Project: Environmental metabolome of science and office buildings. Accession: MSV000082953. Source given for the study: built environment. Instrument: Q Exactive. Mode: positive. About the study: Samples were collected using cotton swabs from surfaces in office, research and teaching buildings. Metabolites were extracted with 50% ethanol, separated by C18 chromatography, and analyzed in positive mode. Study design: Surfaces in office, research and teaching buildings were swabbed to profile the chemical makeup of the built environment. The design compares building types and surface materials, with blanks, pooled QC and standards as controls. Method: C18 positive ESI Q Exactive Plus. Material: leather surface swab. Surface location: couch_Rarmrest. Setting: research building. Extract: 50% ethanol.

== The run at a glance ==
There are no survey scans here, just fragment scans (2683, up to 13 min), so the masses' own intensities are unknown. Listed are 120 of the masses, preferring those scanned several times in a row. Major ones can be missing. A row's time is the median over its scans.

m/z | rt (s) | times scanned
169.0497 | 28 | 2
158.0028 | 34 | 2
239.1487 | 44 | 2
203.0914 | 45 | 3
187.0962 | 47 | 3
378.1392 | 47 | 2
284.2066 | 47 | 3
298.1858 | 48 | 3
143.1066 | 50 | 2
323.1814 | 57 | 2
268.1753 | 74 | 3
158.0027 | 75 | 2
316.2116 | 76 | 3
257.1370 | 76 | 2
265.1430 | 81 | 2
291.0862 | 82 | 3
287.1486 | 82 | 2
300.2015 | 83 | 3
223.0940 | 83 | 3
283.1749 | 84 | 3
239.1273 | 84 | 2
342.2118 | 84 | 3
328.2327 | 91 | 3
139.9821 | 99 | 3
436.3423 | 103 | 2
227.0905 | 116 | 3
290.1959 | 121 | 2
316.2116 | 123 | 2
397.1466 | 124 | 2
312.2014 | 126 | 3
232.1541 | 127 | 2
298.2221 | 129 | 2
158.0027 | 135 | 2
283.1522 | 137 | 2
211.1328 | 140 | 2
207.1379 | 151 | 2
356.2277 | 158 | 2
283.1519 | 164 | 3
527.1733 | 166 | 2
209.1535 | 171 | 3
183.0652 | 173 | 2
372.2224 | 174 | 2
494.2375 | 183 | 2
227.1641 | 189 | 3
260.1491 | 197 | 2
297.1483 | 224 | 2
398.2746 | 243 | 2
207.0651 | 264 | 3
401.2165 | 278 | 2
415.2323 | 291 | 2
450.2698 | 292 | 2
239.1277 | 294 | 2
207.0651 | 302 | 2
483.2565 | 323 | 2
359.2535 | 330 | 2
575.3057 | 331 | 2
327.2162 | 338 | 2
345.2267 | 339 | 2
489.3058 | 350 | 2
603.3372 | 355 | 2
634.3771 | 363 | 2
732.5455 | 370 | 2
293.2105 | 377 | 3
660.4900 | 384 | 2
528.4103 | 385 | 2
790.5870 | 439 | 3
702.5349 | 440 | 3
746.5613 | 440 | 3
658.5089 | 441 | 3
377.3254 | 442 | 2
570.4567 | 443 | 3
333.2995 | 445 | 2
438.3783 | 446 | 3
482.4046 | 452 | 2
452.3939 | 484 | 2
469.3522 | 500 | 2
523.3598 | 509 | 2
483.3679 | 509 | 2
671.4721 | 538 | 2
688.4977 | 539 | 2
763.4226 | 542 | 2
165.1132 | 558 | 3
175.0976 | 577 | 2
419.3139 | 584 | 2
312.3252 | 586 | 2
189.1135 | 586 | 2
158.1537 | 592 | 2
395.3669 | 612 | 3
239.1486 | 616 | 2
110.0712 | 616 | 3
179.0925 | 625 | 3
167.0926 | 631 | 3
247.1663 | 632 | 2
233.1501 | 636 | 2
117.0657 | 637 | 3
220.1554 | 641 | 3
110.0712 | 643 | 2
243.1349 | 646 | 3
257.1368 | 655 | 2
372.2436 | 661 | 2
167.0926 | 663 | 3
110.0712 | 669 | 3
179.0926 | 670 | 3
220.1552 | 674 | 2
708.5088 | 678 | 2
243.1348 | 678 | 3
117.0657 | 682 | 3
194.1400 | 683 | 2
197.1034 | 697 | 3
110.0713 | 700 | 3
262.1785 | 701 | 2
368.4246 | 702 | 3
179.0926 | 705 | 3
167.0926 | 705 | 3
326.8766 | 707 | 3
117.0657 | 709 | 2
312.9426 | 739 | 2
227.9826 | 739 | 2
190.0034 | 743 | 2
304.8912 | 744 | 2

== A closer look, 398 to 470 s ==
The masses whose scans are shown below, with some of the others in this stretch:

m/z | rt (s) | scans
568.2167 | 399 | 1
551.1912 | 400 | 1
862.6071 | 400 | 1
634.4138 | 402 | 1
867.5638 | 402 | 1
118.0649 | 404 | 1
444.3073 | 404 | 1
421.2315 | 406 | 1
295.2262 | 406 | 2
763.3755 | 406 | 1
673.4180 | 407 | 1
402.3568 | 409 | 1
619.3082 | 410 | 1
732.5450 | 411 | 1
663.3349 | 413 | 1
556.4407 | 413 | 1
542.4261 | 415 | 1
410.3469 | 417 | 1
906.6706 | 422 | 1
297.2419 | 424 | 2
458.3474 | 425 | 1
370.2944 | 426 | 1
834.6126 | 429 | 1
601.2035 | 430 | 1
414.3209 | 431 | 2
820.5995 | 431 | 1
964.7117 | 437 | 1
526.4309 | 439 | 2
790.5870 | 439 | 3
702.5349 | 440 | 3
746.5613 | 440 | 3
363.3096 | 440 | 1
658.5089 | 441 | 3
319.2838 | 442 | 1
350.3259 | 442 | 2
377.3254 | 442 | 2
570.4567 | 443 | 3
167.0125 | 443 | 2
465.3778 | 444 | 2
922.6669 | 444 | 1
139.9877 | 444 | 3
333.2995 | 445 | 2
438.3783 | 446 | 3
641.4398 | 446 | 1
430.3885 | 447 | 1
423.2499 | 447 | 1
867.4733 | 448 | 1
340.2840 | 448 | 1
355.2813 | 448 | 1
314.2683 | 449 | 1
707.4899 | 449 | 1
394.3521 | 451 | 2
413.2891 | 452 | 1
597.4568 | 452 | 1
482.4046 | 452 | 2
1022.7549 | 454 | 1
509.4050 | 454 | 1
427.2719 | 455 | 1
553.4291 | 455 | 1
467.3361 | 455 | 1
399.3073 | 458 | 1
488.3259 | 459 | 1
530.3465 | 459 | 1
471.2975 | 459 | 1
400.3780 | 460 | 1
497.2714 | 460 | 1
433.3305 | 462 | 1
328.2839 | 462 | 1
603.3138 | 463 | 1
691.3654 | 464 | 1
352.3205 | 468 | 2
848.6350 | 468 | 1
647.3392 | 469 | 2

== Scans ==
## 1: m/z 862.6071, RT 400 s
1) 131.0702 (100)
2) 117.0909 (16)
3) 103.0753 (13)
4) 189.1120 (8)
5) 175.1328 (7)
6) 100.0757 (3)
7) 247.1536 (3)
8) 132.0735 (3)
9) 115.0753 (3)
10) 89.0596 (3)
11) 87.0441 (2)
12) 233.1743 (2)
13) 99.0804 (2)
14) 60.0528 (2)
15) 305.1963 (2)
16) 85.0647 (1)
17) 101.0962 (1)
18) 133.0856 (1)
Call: Best ion formula, uncertain: C42H88NO16+. (p = 0.57).
Ranked candidates for C42H84O16 [M+NH4]+:
- CC(O)COC(C)COC(C)COC(C)COC(C)COC(C)COC(C)COC(C)COC(C)COC(C)COC(C)COC(C)COC(C)COC(C)C(=O)O (in silico), p=0.08
- CC(O)COC(C)COC(C)COC(C)COC(C)COC(C)COC(C)COC(C)COC(C)COC(C)COC(C)COC(C)COC(C)COCCC(=O)O, p=0.05
- other, p=0.87
Peak assignments:
- 189.1120 C9H17O4+
- 175.1328 C9H19O3+
- 131.0702 C6H11O3+
- 117.0909 C6H13O2+
- 103.0753 C5H11O2+

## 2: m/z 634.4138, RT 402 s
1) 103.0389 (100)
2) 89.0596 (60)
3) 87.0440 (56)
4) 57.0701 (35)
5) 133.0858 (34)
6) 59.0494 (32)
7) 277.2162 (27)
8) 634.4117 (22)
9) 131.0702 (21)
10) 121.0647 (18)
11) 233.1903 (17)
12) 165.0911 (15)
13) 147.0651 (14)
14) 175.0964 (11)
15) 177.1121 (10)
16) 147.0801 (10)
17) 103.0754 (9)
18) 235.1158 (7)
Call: Ion C32H60NO11+, likely [M+NH4]+ of C32H56O11; structure open. (p = 0.96). Class: Benzene and substituted derivatives.
Ranked candidates for C32H56O11 [M+NH4]+:
- CC(C)(C)CC(C)(C)c1ccc(OCCOCCOCCOCCOCCOCCOCCOCCOCC(=O)O)cc1 (in silico), p=0.09
- CCCCCCCCc1ccccc1OCCOCCOCCOCCOCCOCCOCCOCCOCC(=O)O, p=0.06
- CCCCCCCCc1ccc(OCCOCCOCCOCCOCCOCCOCCOCCOCC(=O)O)cc1, p=0.03
- other, p=0.82
Peak assignments:
- 634.4117 C32H60NO11+ precursor
- 277.2162 C18H29O2+
- 233.1903 C16H25O+
- 177.1121 C8H17O4+
- 175.0964 C8H15O4+
- 165.0911 C10H13O2+
- 147.0801 C10H11O+
- 147.0651 C6H11O4+
- 133.0858 C6H13O3+
- 131.0702 C6H11O3+
- 121.0647 C8H9O+
- 103.0754 C5H11O2+
- 103.0389 C4H7O3+
- 89.0596 C4H9O2+
- 87.0440 C4H7O2+
- 59.0494 C3H7O+
- 57.0701 C4H9+

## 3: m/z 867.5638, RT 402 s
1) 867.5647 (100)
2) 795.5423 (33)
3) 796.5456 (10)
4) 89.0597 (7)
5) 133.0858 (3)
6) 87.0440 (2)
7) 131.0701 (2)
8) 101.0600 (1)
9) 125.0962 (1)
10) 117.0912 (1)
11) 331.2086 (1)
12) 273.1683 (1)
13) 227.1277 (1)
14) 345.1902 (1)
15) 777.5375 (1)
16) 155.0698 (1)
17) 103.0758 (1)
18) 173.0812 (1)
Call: Low-mass fragments fit 133.0858 C6H13O3+, 131.0701 C6H11O3+, 89.0597 C4H9O2+, 87.0440 C4H7O2+. Possible markers: 89.0597 (polyethylene glycol unit). Formula: undetermined. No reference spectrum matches.

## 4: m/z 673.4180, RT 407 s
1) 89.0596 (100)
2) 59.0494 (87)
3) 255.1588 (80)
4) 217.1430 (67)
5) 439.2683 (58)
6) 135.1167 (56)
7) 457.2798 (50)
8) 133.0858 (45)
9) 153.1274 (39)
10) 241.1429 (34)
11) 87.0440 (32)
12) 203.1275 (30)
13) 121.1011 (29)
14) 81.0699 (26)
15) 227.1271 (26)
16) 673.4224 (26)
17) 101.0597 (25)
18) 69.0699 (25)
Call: Low-mass fragments fit 153.1274 C10H17O+, 135.1167 C10H15+, 133.0858 C6H13O3+, 121.1011 C9H13+, 101.0597 C5H9O2+, 89.0596 C4H9O2+, 87.0440 C4H7O2+, 81.0699 C6H9+, 69.0699 C5H9+, 59.0494 C3H7O+. Possible markers: 133.0858 (polyethylene glycol unit), 89.0596 (polyethylene glycol unit). Formula candidates: C34H62N2O9P+ 0.24. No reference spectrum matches.

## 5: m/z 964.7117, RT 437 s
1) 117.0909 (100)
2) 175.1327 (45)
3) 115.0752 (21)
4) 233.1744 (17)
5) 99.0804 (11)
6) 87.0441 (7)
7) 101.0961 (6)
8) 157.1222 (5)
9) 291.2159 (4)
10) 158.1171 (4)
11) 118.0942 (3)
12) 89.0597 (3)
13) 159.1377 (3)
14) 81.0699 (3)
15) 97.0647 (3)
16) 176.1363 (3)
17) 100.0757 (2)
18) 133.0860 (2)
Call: Likely CC(O)COC(C)COC(C)COC(C)COC(C)COC(C)COC(C)COC(C)COC(C)COC(C)COC(C)COC(C)COC(C)COC(C)COC(C)COC(C)CO (C48H98O17, [M+NH4]+). (p = 0.75). Class: Organooxygen compounds.
Ranked candidates for C48H98O17 [M+NH4]+:
- CC(O)COC(C)COC(C)COC(C)COC(C)COC(C)COC(C)COC(C)COC(C)COC(C)COC(C)COC(C)COC(C)COC(C)COC(C)COC(C)CO, p=0.75
- other, p=0.25
Peak assignments:
- 233.1744 C12H25O4+
- 175.1327 C9H19O3+
- 157.1222 C9H17O2+
- 117.0909 C6H13O2+
- 115.0752 C6H11O2+
- 101.0961 C6H13O+
- 99.0804 C6H11O+
- 87.0441 C4H7O2+

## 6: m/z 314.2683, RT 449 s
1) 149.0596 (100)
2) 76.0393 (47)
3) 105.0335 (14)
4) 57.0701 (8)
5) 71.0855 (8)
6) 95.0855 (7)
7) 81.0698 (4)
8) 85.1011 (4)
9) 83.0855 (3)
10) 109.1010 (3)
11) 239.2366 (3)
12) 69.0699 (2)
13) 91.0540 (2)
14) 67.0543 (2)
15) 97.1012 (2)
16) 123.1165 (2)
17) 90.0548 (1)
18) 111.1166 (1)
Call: Likely N-palmitoylglycine, CCCCCCCCCCCCCCCC(=O)NCC(=O)O or a close isomer (C18H35NO3, [M+H]+).

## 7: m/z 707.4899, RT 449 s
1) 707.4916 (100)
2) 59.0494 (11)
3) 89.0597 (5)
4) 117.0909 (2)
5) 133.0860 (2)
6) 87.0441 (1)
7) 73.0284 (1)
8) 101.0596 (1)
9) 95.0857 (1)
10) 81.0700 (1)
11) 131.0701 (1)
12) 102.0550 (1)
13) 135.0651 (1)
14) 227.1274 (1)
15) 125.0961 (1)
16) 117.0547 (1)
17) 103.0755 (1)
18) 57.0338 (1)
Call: Low-mass fragments fit 135.0651 C5H11O4+, 133.0860 C6H13O3+, 131.0701 C6H11O3+, 125.0961 C8H13O+, 117.0909 C6H13O2+, 117.0547 C5H9O3+, 103.0755 C5H11O2+, 102.0550 C4H8NO2+, 101.0596 C5H9O2+, 95.0857 C7H11+, 89.0597 C4H9O2+, 87.0441 C4H7O2+, 81.0700 C6H9+, 73.0284 C3H5O2+, 59.0494 C3H7O+. Possible markers: 89.0597 (polyethylene glycol unit). Formula: undetermined. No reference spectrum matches.

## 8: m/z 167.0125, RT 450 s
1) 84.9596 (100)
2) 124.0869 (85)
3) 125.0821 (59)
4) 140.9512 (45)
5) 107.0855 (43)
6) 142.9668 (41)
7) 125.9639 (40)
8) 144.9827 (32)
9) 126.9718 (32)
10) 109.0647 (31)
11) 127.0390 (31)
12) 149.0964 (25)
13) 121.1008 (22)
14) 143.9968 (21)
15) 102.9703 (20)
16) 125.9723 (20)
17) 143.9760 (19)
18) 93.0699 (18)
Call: Reads as inorganic or metal-containing ion. A better scan would help confirm this. (p = 0.78)

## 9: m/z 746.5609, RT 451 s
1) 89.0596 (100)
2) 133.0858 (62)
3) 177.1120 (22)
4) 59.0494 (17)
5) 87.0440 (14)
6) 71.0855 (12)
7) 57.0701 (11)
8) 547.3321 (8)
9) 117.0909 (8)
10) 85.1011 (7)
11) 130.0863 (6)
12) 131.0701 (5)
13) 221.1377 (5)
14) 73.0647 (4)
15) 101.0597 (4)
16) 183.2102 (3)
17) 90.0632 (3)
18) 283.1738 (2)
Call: Ion C37H80NO13+, likely [M+NH4]+ of C37H76O13; structure open. (p = 0.84). Class: Organooxygen compounds.
Ranked candidates for C37H76O13 [M+NH4]+:
- CCCCCCCCCCCCCOCCOCCOCCOCCOCCOCCOCCOCCOCCOCCOCCOCCO, p=0.46
- CC(C)CCCCCCCCCCOCCOCCOCCOCCOCCOCCOCCOCCOCCOCCOCCOCCO, p=0.04
- other, p=0.50
Peak assignments:
- 547.3321 C24H51O13+ (loss of C13H29N)
- 221.1377 C10H21O5+
- 177.1120 C8H17O4+
- 133.0858 C6H13O3+
- 131.0701 C6H11O3+
- 117.0909 C6H13O2+
- 89.0596 C4H9O2+
- 87.0440 C4H7O2+
- 85.1011 C6H13+
- 73.0647 C4H9O+
- 71.0855 C5H11+
- 59.0494 C3H7O+
- 57.0701 C4H9+

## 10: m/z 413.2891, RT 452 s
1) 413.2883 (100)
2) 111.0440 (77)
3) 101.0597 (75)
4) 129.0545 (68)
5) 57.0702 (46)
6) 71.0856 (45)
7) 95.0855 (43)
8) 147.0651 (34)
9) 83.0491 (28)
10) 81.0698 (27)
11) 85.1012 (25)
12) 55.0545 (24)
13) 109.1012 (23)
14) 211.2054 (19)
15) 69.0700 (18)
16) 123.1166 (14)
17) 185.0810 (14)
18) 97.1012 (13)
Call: Best ion formula, uncertain: C23H41O6+.
Peak assignments:
- 413.2883 C23H41O6+ precursor
- 211.2054 C14H27O+
- 185.0810 C9H13O4+
- 147.0651 C6H11O4+
- 129.0545 C6H9O3+
- 123.1166 C9H15+
- 111.0440 C6H7O2+
- 109.1012 C8H13+
- 101.0597 C5H9O2+
- 97.1012 C7H13+
- 95.0855 C7H11+
- 85.1012 C6H13+
- 83.0491 C5H7O+
- 81.0698 C6H9+
- 71.0856 C5H11+
- 69.0700 C5H9+
- 57.0702 C4H9+
- 55.0545 C4H7+

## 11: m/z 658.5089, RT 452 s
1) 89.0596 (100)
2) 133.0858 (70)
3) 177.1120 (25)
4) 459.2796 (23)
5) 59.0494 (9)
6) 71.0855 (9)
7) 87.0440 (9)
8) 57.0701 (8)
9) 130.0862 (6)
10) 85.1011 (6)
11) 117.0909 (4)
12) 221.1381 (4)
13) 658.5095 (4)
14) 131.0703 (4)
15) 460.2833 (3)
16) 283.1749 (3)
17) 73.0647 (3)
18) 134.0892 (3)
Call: Ion C33H72NO11+, likely [M+NH4]+ of C33H68O11; structure open. (p = 0.76). Class: Organooxygen compounds.
Ranked candidates for C33H68O11 [M+NH4]+:
- C13-Alcohol-10-ethoxylate, CCCCCCCCCCCCCOCCOCCOCCOCCOCCOCCOCCOCCOCCOCCO, p=0.23
- CCCCCCCCCCCC(C)OCCOCCOCCOCCOCCOCCOCCOCCOCCOCCO, p=0.20
- CC(C)CCCCCCCCCCOCCOCCOCCOCCOCCOCCOCCOCCOCCOCCO, p=0.05
- other, p=0.52
Peak assignments:
- 658.5095 C33H72NO11+ precursor
- 459.2796 C20H43O11+ (loss of C13H29N)
- 221.1381 C10H21O5+
- 177.1120 C8H17O4+
- 133.0858 C6H13O3+
- 117.0909 C6H13O2+
- 89.0596 C4H9O2+
- 87.0440 C4H7O2+
- 85.1011 C6H13+
- 71.0855 C5H11+
- 59.0494 C3H7O+
- 57.0701 C4H9+

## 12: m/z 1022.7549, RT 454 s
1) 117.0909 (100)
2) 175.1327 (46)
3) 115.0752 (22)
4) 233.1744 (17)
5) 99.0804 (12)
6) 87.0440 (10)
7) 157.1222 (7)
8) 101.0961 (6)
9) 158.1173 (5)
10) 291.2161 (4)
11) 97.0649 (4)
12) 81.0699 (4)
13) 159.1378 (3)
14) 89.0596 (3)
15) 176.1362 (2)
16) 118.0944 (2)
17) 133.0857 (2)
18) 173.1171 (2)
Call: [M+NH4]+ of C51H104O18; best candidate, uncertain: CC(O)COC(C)COC(C)COC(C)COC(C)COC(C)COC(C)COC(C)COC(C)COC(C)COC(C)COC(C)COC(C)COC(C)COC(C)COC(C)COC(C)CO. (p = 0.61).
Ranked candidates for C51H104O18 [M+NH4]+:
- CC(O)COC(C)COC(C)COC(C)COC(C)COC(C)COC(C)COC(C)COC(C)COC(C)COC(C)COC(C)COC(C)COC(C)COC(C)COC(C)COC(C)CO, p=0.61
- other, p=0.39
Peak assignments:
- 233.1744 C12H25O4+
- 175.1327 C9H19O3+
- 158.1173 C8H16NO2+
- 157.1222 C9H17O2+
- 117.0909 C6H13O2+
- 115.0752 C6H11O2+
- 101.0961 C6H13O+
- 99.0804 C6H11O+
- 87.0440 C4H7O2+

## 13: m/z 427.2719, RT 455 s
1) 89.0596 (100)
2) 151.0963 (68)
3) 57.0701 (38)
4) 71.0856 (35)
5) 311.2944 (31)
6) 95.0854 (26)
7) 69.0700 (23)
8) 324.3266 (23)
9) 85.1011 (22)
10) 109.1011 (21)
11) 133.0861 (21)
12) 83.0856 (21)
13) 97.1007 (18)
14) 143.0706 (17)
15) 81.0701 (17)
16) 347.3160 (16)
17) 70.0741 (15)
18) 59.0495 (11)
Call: Mass differences fit SO3 to 347.3160. Low-mass fragments fit 151.0963 C6H15O4+, 143.0706 C7H11O3+, 133.0861 C6H13O3+, 109.1011 C8H13+, 97.1007 C7H13+, 95.0854 C7H11+, 89.0596 C4H9O2+, 85.1011 C6H13+, 83.0856 C6H11+, 81.0701 C6H9+, 71.0856 C5H11+, 69.0700 C5H9+, 59.0495 C3H7O+, 57.0701 C4H9+. Possible markers: 133.0861 (polyethylene glycol unit), 89.0596 (polyethylene glycol unit). Formula: undetermined. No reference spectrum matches.

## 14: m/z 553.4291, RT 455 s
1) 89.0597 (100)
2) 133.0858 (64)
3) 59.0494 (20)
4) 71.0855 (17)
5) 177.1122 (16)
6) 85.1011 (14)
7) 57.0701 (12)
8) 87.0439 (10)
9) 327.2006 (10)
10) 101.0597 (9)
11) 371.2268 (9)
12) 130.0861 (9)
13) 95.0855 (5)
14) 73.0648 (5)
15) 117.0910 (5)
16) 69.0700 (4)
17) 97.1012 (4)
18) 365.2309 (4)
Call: Ion C29H61O9+, likely [M+H]+ of C29H60O9; structure open. (p = 0.75). Class: Organooxygen compounds.
Ranked candidates for C29H60O9 [M+H]+:
- CCCCCCCCCCCCCOCCOCCOCCOCCOCCOCCOCCOCCO, p=0.08
- CCCCCCCCCCCCOCC(C)OCCOCCOCCOCCOCCOCCOCCO, p=0.06
- other, p=0.86
Peak assignments:
- 371.2268 C16H35O9+ (loss of C13H26)
- 327.2006 C14H31O8+
- 177.1122 C8H17O4+
- 133.0858 C6H13O3+
- 117.0910 C6H13O2+
- 101.0597 C5H9O2+
- 97.1012 C7H13+
- 95.0855 C7H11+
- 89.0597 C4H9O2+
- 87.0439 C4H7O2+
- 85.1011 C6H13+
- 73.0648 C4H9O+
- 71.0855 C5H11+
- 69.0700 C5H9+
- 59.0494 C3H7O+
- 57.0701 C4H9+

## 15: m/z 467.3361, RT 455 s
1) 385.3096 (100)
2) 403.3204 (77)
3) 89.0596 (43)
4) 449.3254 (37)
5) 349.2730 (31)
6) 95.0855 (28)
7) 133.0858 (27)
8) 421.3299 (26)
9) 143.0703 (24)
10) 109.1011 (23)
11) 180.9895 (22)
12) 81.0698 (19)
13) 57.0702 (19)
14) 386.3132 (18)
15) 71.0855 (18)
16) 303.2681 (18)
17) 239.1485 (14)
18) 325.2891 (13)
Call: Best ion formula, uncertain: C27H47O6+. (p = 0.89).
Peak assignments:
- 449.3254 C27H45O5+ (loss of H2O)
- 421.3299 C26H45O4+ (loss of CH2O2)
- 403.3204 C26H43O3+ (loss of CH2O2 + H2O)
- 385.3096 C26H41O2+
- 349.2730 C22H37O3+ (loss of C5H10O3)
- 325.2891 C24H37+
- 303.2681 C21H35O+ (loss of C6H12O5)
- 239.1485 C10H23O6+
- 143.0703 C7H11O3+
- 109.1011 C8H13+
- 95.0855 C7H11+
- 81.0698 C6H9+
- 71.0855 C5H11+
- 57.0702 C4H9+

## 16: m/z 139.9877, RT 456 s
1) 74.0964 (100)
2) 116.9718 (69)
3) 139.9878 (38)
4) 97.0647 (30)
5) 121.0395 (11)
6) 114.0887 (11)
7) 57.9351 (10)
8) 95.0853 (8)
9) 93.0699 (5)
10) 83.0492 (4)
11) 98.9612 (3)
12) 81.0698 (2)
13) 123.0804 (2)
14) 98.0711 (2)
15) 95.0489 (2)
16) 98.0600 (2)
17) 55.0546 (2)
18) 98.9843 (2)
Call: Reads as inorganic or metal-containing ion. A better scan would help confirm this. (p = 0.78)

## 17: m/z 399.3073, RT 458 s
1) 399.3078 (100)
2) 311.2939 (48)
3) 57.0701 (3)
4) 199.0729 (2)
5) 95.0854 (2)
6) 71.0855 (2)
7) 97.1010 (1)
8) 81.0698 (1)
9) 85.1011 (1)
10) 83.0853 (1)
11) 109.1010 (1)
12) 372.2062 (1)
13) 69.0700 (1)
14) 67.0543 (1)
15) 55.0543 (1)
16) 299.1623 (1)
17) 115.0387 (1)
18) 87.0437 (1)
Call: Best ion formula, uncertain: C21H44NaO5+. A better scan would help confirm this. (p = 0.71).
Peak assignments:
- 399.3078 C21H44NaO5+ precursor
- 311.2939 C20H39O2+
- 57.0701 C4H9+

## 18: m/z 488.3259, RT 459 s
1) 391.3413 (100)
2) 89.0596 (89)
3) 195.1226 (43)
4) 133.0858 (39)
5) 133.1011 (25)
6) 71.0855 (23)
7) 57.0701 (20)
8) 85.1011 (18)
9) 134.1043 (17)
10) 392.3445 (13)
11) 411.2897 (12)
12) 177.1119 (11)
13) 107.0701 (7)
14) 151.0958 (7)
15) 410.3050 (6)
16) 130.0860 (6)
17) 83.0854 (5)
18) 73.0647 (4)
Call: [M+NH4]+ of C22H46O8S; a weak lead is CCCCCCCCCCCCCCOCCOCCOCCOCCOS(=O)(=O)O or something close to it. (p = 0.57).
Peak assignments:
- 391.3413 C22H47O5+ (loss of H3NO3S)
- 195.1226 C8H19O5+
- 177.1119 C8H17O4+
- 151.0958 C6H15O4+
- 133.1011 C10H13+
- 133.0858 C6H13O3+
- 107.0701 C4H11O3+
- 89.0596 C4H9O2+
- 85.1011 C6H13+
- 83.0854 C6H11+
- 73.0647 C4H9O+
- 71.0855 C5H11+
- 57.0701 C4H9+

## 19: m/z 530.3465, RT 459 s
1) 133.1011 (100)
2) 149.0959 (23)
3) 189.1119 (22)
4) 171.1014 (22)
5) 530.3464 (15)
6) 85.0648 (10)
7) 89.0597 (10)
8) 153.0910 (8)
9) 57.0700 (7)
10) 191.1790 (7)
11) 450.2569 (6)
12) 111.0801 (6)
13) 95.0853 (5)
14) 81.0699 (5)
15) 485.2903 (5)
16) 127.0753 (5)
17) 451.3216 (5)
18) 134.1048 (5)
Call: Ion C31H48NO6+, likely [M+NH4]+ of C31H44O6; structure open. (p = 0.87). Class: Benzene and substituted derivatives.
Peak assignments:
- 530.3464 C31H48NO6+ precursor
- 485.2903 C29H41O6+ (loss of C2H7N)
- 451.3216 C30H43O3+ (loss of CH5NO3)
- 191.1790 C14H23+
- 189.1119 C9H17O4+
- 171.1014 C9H15O3+
- 153.0910 C9H13O2+
- 149.0959 C10H13O+
- 133.1011 C10H13+
- 127.0753 C7H11O2+
- 111.0801 C7H11O+
- 95.0853 C7H11+
- 85.0648 C5H9O+
- 81.0699 C6H9+
- 57.0700 C4H9+

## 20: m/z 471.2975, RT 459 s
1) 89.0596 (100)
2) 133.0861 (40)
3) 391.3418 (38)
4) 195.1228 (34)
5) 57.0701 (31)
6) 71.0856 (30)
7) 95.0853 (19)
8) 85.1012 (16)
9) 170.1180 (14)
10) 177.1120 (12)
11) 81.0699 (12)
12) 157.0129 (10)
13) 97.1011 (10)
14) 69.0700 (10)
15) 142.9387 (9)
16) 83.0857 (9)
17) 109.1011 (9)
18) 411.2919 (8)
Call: Comes out with scan 18, and together they fit one molecule, C22H46O8S, as [M+NH4]+ there and [M+H]+ here. That would make the ion C22H47O8S+.
Ranked candidates for C22H46O8S [M+H]+:
- CCCCCCCCCCCCCCOCCOCCOCCOCCOS(=O)(=O)O, p=0.49
- other, p=0.51
Peak assignments:
- 391.3418 C22H47O5+ (loss of SO3)
- 195.1228 C8H19O5+
- 177.1120 C8H17O4+
- 157.0129 C6H5O5+
- 133.0861 C6H13O3+
- 109.1011 C8H13+
- 97.1011 C7H13+
- 95.0853 C7H11+
- 89.0596 C4H9O2+
- 85.1012 C6H13+
- 83.0857 C6H11+
- 81.0699 C6H9+
- 71.0856 C5H11+
- 69.0700 C5H9+
- 57.0701 C4H9+

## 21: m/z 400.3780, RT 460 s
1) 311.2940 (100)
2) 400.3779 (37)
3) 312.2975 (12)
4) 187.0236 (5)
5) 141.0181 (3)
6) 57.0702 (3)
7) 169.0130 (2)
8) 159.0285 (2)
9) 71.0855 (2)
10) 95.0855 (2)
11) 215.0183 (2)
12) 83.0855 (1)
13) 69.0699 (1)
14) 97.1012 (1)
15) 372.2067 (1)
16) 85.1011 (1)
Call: Ion C24H50NO3+, likely [M]+ of C24H50NO3; structure open. (p = 0.80).
Ranked candidates for C24H50NO3 [M]+:
- 2-hydroxyethyl-dimethyl-(2-octadecanoyloxyethyl)azanium, CCCCCCCCCCCCCCCCCC(=O)OCC[N+](C)(C)CCO, p=0.44
- other, p=0.56
Peak assignments:
- 400.3779 C24H50NO3+ precursor
- 311.2940 C20H39O2+ (loss of C4H11NO)

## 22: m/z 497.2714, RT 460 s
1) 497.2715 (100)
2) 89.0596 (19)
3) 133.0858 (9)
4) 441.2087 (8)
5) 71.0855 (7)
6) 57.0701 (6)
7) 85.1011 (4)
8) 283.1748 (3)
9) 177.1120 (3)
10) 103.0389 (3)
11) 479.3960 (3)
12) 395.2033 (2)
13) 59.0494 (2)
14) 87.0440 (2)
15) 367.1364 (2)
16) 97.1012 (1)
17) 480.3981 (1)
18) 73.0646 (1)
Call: Ion C24H42NaO9+, likely [M+Na]+ of C24H42O9; structure open. (p = 0.90).
Peak assignments:
- 497.2715 C24H42NaO9+ precursor
- 441.2087 C20H34NaO9+ (loss of C4H8)
- 395.2033 C19H32NaO7+ (loss of C5H10O2)
- 367.1364 C16H24NaO8+ (loss of C8H18O)
- 283.1748 C12H27O7+
- 177.1120 C8H17O4+
- 133.0858 C6H13O3+
- 103.0389 C4H7O3+
- 97.1012 C7H13+
- 89.0596 C4H9O2+
- 87.0440 C4H7O2+
- 85.1011 C6H13+
- 73.0646 C4H9O+
- 71.0855 C5H11+
- 59.0494 C3H7O+
- 57.0701 C4H9+

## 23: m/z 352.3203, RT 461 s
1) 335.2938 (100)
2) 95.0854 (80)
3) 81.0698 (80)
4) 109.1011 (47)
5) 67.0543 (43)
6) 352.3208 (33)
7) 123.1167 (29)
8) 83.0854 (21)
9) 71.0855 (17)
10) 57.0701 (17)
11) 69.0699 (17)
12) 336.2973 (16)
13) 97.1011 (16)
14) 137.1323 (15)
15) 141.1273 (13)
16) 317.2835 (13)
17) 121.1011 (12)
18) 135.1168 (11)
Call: Tentatively the lipid FA 22:3 (C22H38O2, [M+NH4]+). (p = 0.54).
Peak assignments:
- 352.3208 C22H42NO2+ precursor
- 335.2938 C22H39O2+ (loss of NH3)
- 317.2835 C22H37O+ (loss of H2O + NH3)
- 141.1273 C9H17O+
- 137.1323 C10H17+
- 135.1168 C10H15+
- 123.1167 C9H15+
- 121.1011 C9H13+
- 109.1011 C8H13+
- 97.1011 C7H13+
- 95.0854 C7H11+
- 83.0854 C6H11+
- 81.0698 C6H9+
- 71.0855 C5H11+
- 69.0699 C5H9+
- 67.0543 C5H7+
- 57.0701 C4H9+

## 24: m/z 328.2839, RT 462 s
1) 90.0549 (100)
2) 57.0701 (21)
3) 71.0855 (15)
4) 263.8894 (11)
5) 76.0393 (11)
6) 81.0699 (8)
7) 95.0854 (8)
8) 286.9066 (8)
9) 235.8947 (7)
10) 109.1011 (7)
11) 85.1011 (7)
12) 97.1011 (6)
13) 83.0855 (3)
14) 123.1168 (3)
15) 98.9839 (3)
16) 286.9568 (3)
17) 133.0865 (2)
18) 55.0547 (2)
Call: [M+H]+, C19H37NO3, CCCCCCCCCCCCCCCC(=O)NC(C)C(=O)O, Ala-C16:0 [level 2] Chain isomers are possible.
Peak assignments:
- 123.1168 C9H15+
- 109.1011 C8H13+
- 97.1011 C7H13+
- 95.0854 C7H11+
- 90.0549 C3H8NO2+
- 85.1011 C6H13+
- 83.0855 C6H11+
- 81.0699 C6H9+
- 71.0855 C5H11+
- 57.0701 C4H9+
- 55.0547 C4H7+

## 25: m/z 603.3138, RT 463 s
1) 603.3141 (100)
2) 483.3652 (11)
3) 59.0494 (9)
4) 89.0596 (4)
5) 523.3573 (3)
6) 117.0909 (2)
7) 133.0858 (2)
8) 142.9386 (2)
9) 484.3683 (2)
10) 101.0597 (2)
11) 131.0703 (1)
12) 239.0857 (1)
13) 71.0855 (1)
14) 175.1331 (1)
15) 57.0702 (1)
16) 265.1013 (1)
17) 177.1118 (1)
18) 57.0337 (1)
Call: Best ion formula, uncertain: C29H43N6O8+. This spectrum alone may not be enough to confirm it. (p = 0.60).
Ranked candidates for C29H42N6O8 [M+H]+:
- CC(C)C(N)C(=O)N1CCCC1C(=O)NC(Cc1ccc(O)cc1)C(=O)N1CCCC1C(=O)NC(CCC(N)=O)C(=O)O, p=0.23
- other, p=0.77
Peak assignments:
- 603.3141 C29H43N6O8+ precursor
- 265.1013 C21H13+
- 239.0857 C19H11+
- 175.1331 C9H19O3+
- 131.0703 C6H11O3+
- 117.0909 C6H13O2+
- 101.0597 C5H9O2+
- 71.0855 C5H11+
- 59.0494 C3H7O+
- 57.0702 C4H9+
- 57.0337 C3H5O+

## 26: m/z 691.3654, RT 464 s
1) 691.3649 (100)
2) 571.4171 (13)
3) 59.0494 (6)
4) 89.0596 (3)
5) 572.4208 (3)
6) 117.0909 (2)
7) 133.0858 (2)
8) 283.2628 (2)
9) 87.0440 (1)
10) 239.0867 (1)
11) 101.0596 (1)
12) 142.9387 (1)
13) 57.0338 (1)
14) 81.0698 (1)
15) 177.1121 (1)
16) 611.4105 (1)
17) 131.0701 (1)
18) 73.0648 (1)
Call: Low-mass fragments fit 133.0858 C6H13O3+, 117.0909 C6H13O2+, 101.0596 C5H9O2+, 89.0596 C4H9O2+, 87.0440 C4H7O2+, 59.0494 C3H7O+, 57.0338 C3H5O+. Possible markers: 89.0596 (polyethylene glycol unit). Formula: undetermined. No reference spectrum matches.

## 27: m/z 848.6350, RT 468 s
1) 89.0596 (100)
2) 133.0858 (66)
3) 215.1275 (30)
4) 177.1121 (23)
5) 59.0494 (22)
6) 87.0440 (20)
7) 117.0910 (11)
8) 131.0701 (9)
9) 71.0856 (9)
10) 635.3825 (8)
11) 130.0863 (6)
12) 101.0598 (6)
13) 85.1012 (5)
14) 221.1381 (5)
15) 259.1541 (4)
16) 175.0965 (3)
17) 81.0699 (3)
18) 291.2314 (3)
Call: Low-mass fragments fit 133.0858 C6H13O3+, 131.0701 C6H11O3+, 130.0863 C6H12NO2+, 117.0910 C6H13O2+, 101.0598 C5H9O2+, 89.0596 C4H9O2+, 87.0440 C4H7O2+, 85.1012 C6H13+, 71.0856 C5H11+, 59.0494 C3H7O+. Possible markers: 133.0858 (polyethylene glycol unit), 89.0596 (polyethylene glycol unit). Formula: undetermined. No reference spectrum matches.

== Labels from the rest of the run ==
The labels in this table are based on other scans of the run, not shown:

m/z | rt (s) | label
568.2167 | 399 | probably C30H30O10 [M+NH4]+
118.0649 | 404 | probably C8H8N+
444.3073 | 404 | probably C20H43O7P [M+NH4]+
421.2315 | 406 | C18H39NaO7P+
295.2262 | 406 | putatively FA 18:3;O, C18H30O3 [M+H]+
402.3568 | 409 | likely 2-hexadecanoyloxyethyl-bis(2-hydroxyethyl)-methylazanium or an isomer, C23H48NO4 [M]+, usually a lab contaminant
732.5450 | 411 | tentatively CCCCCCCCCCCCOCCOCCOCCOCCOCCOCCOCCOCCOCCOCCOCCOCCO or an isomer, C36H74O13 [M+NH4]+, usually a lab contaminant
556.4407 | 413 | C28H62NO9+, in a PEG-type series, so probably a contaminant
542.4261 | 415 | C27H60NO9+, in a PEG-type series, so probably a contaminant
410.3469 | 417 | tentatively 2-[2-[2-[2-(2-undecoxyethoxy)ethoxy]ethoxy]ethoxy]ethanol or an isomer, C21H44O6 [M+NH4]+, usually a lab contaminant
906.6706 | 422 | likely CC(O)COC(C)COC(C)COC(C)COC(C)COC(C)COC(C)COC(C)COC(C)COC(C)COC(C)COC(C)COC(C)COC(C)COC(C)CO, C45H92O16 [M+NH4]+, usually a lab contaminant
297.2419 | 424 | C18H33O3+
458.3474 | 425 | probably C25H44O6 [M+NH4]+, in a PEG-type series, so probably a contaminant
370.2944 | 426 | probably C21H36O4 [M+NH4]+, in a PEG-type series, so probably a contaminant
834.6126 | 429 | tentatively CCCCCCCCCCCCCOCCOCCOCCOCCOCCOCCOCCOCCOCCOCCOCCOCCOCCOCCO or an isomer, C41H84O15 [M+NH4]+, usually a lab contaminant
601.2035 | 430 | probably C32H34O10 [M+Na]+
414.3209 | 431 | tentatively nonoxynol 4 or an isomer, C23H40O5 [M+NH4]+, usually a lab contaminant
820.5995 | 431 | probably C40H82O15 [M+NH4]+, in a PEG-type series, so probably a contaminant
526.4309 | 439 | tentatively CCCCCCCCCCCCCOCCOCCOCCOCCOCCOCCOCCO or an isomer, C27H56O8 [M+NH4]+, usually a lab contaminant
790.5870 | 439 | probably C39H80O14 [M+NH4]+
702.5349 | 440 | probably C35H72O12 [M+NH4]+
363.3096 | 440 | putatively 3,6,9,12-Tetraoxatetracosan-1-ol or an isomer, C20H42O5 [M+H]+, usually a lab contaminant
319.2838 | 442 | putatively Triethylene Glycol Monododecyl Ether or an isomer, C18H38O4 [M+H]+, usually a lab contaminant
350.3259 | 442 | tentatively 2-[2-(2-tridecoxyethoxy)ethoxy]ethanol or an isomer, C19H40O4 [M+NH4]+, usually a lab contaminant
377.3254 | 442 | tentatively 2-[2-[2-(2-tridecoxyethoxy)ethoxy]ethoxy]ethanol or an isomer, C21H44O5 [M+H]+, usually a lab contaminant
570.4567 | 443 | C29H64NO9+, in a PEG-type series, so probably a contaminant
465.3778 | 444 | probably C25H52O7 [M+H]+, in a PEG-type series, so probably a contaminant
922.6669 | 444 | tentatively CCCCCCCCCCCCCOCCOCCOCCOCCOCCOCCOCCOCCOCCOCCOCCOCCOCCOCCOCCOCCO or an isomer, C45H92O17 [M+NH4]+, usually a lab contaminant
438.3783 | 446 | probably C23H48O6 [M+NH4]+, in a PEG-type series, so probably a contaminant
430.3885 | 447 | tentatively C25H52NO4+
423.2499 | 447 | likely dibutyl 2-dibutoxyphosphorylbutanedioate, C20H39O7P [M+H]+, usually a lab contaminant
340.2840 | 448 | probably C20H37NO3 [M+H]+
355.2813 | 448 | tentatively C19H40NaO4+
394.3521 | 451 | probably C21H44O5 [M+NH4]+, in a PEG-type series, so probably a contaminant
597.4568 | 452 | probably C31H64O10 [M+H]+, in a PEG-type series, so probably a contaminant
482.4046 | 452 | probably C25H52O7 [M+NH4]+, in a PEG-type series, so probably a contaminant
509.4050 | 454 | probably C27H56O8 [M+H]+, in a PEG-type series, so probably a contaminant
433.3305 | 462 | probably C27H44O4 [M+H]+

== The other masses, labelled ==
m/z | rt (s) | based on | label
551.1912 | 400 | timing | probably [M+H]+ of the molecule that gives 568.2167 (C30H30O10)
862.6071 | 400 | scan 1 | tentatively C42H88NO16+
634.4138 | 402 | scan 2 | probably C32H56O11 [M+NH4]+
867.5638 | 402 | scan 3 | unknown
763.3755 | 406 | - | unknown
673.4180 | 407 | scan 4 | unknown
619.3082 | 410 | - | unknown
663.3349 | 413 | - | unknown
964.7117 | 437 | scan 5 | likely CC(O)COC(C)COC(C)COC(C)COC(C)COC(C)COC(C)COC(C)COC(C)COC(C)COC(C)COC(C)COC(C)COC(C)COC(C)COC(C)CO, C48H98O17 [M+NH4]+, usually a lab contaminant
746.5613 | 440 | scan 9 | probably C37H76O13 [M+NH4]+
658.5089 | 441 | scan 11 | probably C33H68O11 [M+NH4]+
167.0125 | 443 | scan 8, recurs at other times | probably an inorganic or metal-containing ion (perhaps background, or a peak's tail)
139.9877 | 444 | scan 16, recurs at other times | probably an inorganic or metal-containing ion (perhaps background, or a peak's tail)
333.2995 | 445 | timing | probably [M+H]+ of the molecule that gives 350.3259 (tentatively 2-[2-(2-tridecoxyethoxy)ethoxy]ethanol or an isomer), usually a lab contaminant
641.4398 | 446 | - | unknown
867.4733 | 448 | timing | probably [2M+Na]+ of the molecule that gives 423.2499 (likely dibutyl 2-dibutoxyphosphorylbutanedioate), usually a lab contaminant
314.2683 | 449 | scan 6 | likely N-palmitoylglycine or an isomer, C18H35NO3 [M+H]+
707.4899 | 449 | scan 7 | unknown
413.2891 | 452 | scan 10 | tentatively C23H41O6+
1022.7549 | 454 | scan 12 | tentatively CC(O)COC(C)COC(C)COC(C)COC(C)COC(C)COC(C)COC(C)COC(C)COC(C)COC(C)COC(C)COC(C)COC(C)COC(C)COC(C)COC(C)CO, C51H104O18 [M+NH4]+, usually a lab contaminant
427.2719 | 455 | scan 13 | unknown
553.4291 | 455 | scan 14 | probably C29H60O9 [M+H]+, in a PEG-type series, so probably a contaminant
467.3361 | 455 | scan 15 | tentatively C27H47O6+
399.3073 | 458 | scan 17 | tentatively C21H44NaO5+
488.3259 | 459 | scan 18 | tentatively CCCCCCCCCCCCCCOCCOCCOCCOCCOS(=O)(=O)O or an isomer, C22H46O8S [M+NH4]+, usually a lab contaminant
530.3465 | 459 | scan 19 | probably C31H44O6 [M+NH4]+
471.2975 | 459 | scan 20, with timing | probably [M+H]+ of the molecule that gives 488.3259 (tentatively CCCCCCCCCCCCCCOCCOCCOCCOCCOS(=O)(=O)O or an isomer), usually a lab contaminant
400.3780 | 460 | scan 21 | probably C24H50NO3 [M]+
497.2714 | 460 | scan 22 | probably C24H42O9 [M+Na]+
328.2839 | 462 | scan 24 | putatively Ala-C16:0 or an isomer, C19H37NO3 [M+H]+
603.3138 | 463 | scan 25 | tentatively C29H43N6O8+
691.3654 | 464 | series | likely a PEG-type polymer or detergent, one of a series 44.026 Da apart in neutral mass
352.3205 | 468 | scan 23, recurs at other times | tentatively FA 22:3, C22H38O2 [M+NH4]+ (perhaps background, or a peak's tail)
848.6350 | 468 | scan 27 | unknown
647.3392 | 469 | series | likely a PEG-type polymer or detergent, one of a series 44.026 Da apart in neutral mass

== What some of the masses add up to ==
- At 399 s, 2 masses probably come from one molecule, C30H30O10: 568.2167 [M+NH4]+ and 551.1912 [M+H]+.
- At 442 s, 2 masses probably come from one molecule, tentatively 2-[2-(2-tridecoxyethoxy)ethoxy]ethanol or an isomer (C19H40O4), usually a lab contaminant: 350.3259 [M+NH4]+ and 333.2995 [M+H]+.
- At 447 s, 2 masses probably come from one molecule, likely dibutyl 2-dibutoxyphosphorylbutanedioate (C20H39O7P), usually a lab contaminant: 423.2499 [M+H]+ and 867.4733 [2M+Na]+.
- At 459 s, 2 masses probably come from one molecule, tentatively CCCCCCCCCCCCCCOCCOCCOCCOCCOS(=O)(=O)O or an isomer (C22H46O8S), usually a lab contaminant: 488.3259 [M+NH4]+ and 471.2975 [M+H]+.